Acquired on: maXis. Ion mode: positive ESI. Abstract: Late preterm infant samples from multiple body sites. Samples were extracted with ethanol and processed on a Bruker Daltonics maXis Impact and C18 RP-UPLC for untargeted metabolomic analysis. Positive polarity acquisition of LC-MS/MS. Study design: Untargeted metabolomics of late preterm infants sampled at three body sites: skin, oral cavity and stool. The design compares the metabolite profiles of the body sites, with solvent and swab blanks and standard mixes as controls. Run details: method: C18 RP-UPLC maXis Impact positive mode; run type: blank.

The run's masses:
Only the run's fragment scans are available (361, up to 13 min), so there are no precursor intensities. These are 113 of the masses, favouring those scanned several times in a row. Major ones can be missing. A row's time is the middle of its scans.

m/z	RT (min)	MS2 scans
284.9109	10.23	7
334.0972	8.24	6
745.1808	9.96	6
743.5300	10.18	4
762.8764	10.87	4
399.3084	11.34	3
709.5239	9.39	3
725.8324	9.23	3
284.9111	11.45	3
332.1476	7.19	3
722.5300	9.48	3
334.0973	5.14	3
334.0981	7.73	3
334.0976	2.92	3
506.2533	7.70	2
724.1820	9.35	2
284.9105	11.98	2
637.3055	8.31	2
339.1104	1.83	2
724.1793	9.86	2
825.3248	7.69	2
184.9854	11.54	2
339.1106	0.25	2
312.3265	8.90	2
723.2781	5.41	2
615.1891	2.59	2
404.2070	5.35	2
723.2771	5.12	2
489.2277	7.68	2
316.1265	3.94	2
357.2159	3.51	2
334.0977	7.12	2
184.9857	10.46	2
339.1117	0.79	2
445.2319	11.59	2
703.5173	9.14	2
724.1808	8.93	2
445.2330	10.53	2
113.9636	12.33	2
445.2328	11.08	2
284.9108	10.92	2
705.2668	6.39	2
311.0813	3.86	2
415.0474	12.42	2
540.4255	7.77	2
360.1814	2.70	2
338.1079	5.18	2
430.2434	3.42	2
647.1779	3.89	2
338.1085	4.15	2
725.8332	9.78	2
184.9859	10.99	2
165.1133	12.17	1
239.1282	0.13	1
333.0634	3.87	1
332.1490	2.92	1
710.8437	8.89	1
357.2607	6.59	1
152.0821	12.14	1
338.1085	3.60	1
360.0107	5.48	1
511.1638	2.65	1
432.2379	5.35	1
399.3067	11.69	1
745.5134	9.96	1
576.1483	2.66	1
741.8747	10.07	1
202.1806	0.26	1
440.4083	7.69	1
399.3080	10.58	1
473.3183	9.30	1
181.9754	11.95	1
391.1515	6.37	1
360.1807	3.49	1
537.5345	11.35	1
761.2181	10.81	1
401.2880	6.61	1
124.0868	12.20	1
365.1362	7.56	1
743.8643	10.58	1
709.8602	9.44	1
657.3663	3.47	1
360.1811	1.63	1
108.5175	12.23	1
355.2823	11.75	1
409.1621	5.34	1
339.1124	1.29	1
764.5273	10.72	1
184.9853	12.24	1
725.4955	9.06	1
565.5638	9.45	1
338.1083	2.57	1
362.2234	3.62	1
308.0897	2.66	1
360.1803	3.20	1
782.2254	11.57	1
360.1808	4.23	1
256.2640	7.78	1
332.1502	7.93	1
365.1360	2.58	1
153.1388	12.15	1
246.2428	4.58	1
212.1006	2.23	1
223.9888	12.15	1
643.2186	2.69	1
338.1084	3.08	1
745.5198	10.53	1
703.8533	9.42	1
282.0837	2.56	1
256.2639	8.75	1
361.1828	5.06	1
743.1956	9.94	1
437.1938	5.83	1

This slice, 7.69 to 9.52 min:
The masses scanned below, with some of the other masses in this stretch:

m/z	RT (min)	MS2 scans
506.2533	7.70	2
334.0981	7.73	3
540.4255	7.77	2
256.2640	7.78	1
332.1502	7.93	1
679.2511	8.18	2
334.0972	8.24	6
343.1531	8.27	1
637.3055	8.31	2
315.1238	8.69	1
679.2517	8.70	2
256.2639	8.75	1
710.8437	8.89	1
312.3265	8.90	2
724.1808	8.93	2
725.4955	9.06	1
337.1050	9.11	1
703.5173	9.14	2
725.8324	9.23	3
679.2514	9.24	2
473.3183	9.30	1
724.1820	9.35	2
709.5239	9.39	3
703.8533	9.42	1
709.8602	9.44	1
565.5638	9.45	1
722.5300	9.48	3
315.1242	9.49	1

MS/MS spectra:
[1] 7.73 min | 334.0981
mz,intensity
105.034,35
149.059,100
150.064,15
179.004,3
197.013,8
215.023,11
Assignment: Not annotated.

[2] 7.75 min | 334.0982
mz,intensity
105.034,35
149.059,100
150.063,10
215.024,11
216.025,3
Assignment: Unknown.

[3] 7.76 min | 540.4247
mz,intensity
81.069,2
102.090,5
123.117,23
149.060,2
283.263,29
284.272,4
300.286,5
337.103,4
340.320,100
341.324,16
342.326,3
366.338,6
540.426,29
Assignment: C31H58NO6+; most likely C31H57NO6 as [M+H]+. No structure assigned. Likely class: Fatty Acyls.
Peaks: 102.090: C5H12NO+ | 123.117: C9H15+ | 283.263: C18H35O2+ | 340.320: C21H42NO2+ | 366.338: C23H44NO2+ loss of C8H14O4 | 540.426: C31H58NO6+ (precursor)
Chance of each structure for C31H57NO6 [M+H]+: CCCCCCCCCCCCCCCC(=O)OCCN1C(C)(C)CC(OC(=O)CCC(=O)O)CC1(C)C (in silico), p=0.23 | not listed, p=0.77

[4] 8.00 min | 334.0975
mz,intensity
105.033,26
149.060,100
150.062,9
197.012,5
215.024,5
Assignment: No confident match or formula.

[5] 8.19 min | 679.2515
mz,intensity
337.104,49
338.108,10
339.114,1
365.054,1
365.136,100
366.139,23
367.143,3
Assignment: Ranked ion formulas (unconfirmed): C40H39O10+ 0.13.

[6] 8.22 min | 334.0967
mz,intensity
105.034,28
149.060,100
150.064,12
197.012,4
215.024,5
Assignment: Unassigned.

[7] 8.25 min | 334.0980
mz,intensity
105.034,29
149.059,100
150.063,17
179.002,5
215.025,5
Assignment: Not annotated.

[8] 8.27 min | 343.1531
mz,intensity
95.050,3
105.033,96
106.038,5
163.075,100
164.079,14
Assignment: [M+H]+ of C20H22O5; best candidate, uncertain: Di(propylene glycol) dibenzoate, CC(COCC(C)OC(=O)c1ccccc1)OC(=O)c1ccccc1. Likely class: Benzene and substituted derivatives.
Peaks: 105.033: C7H5O+ | 163.075: C10H11O2+ loss of C10H12O3
Chance of each structure for C20H22O5 [M+H]+: Di(propylene glycol) dibenzoate, CC(COCC(C)OC(=O)c1ccccc1)OC(=O)c1ccccc1, p=0.61 | 2-(2-benzoyloxypropoxy)propyl benzoate, CC(COC(=O)c1ccccc1)OCC(C)OC(=O)c1ccccc1, p=0.11 | 3-(3-benzoyloxypropoxy)propyl benzoate, O=C(OCCCOCCCOC(=O)c1ccccc1)c1ccccc1, p=0.10 | 2-(1-benzoyloxypropan-2-yloxy)propyl benzoate, CC(COC(=O)c1ccccc1)OC(C)COC(=O)c1ccccc1, p=0.09 | not listed, p=0.09

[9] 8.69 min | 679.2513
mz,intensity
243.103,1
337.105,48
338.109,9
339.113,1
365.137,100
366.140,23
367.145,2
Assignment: Ranked ion formulas (unconfirmed): C40H39O10+ 0.13.

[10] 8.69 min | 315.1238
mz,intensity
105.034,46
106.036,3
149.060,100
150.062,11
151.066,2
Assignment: Likely Diethylene glycol dibenzoate, O=C(OCCOCCOC(=O)c1ccccc1)c1ccccc1 or a close isomer (C18H18O5, [M+H]+).
Peaks: 105.034: C7H5O+ | 149.060: C9H9O2+ loss of C9H10O3
Chance of each structure for C18H18O5 [M+H]+: Diethylene glycol dibenzoate, O=C(OCCOCCOC(=O)c1ccccc1)c1ccccc1, p=0.42 | not listed, p=0.58

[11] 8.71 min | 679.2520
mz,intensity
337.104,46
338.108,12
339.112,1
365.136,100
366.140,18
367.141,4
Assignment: Ranked ion formulas (unconfirmed): C40H39O10+ 0.15.

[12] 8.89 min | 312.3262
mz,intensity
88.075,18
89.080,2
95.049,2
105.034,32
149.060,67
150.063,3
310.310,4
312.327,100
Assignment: The ion is C20H42NO+. A better scan would help confirm this.

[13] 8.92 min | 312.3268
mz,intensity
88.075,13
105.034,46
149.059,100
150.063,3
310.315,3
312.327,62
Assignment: The ion is C20H42NO+. A better scan would help confirm this.

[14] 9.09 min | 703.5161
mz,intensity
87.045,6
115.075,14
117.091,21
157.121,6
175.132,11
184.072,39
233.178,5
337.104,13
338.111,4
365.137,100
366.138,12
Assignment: By mass alone: 87.045 C4H7O2+. Ranked ion formulas (unconfirmed): C42H71O8+ 0.24.

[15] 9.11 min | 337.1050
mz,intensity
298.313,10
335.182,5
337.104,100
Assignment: Tentative composition C18H18NaO5+. A better scan would help confirm this.

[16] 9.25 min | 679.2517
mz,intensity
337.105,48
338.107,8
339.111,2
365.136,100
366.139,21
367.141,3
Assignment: Ranked ion formulas (unconfirmed): C40H39O10+ 0.14.

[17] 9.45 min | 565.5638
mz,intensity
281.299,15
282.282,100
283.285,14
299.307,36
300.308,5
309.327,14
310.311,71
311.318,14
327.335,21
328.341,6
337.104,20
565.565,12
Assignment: Likely N-[2-(hexadecanoylamino)ethyl]octadecanamide, CCCCCCCCCCCCCCCCCC(=O)NCCNC(=O)CCCCCCCCCCCCCCC or a close isomer (C36H72N2O2, [M+H]+). Likely class: Fatty Acyls.
Peaks: 281.299: C18H37N2+ | 282.282: C18H36NO+ | 299.307: C18H39N2O+ | 309.327: C20H41N2+ | 310.311: C20H40NO+ | 327.335: C20H43N2O+ | 565.565: C36H73N2O2+ (precursor)

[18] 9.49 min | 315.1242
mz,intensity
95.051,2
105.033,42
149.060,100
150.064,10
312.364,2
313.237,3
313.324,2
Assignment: Likely Diethylene glycol dibenzoate, O=C(OCCOCCOC(=O)c1ccccc1)c1ccccc1 or a close isomer (C18H18O5, [M+H]+).
Peaks: 105.033: C7H5O+ | 149.060: C9H9O2+ loss of C9H10O3
Chance of each structure for C18H18O5 [M+H]+: Diethylene glycol dibenzoate, O=C(OCCOCCOC(=O)c1ccccc1)c1ccccc1, p=0.45 | not listed, p=0.55

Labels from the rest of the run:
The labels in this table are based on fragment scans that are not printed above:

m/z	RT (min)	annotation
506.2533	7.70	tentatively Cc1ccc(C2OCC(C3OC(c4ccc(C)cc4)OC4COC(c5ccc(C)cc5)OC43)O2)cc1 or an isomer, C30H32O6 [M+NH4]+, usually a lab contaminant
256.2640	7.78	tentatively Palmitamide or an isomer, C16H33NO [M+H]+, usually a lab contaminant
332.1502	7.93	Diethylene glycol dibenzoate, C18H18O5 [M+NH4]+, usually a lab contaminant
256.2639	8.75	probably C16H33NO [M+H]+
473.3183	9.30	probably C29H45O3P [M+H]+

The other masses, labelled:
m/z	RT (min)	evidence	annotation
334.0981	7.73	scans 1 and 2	no label
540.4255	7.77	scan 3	probably C31H57NO6 [M+H]+
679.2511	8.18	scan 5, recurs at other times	no label (perhaps background, or a peak's tail)
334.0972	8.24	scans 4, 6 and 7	no label
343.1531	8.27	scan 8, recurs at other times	tentatively Di(propylene glycol) dibenzoate, C20H22O5 [M+H]+, usually a lab contaminant (perhaps background, or a peak's tail)
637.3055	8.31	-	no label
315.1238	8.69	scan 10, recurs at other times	likely Diethylene glycol dibenzoate or an isomer, C18H18O5 [M+H]+, usually a lab contaminant (perhaps background, or a peak's tail)
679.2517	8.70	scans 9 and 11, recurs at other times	no label (perhaps background, or a peak's tail)
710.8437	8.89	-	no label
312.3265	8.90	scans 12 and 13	probably C20H42NO+
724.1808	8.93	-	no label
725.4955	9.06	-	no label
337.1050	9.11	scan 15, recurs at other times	tentatively C18H18NaO5+ (perhaps background, or a peak's tail)
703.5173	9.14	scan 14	no label
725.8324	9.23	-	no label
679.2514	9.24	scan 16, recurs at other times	no label (perhaps background, or a peak's tail)
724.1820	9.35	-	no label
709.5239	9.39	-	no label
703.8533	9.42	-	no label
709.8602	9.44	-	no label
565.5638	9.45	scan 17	likely N-[2-(hexadecanoylamino)ethyl]octadecanamide or an isomer, C36H72N2O2 [M+H]+, usually a lab contaminant
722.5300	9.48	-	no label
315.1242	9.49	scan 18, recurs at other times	likely Diethylene glycol dibenzoate or an isomer, C18H18O5 [M+H]+, usually a lab contaminant (perhaps background, or a peak's tail)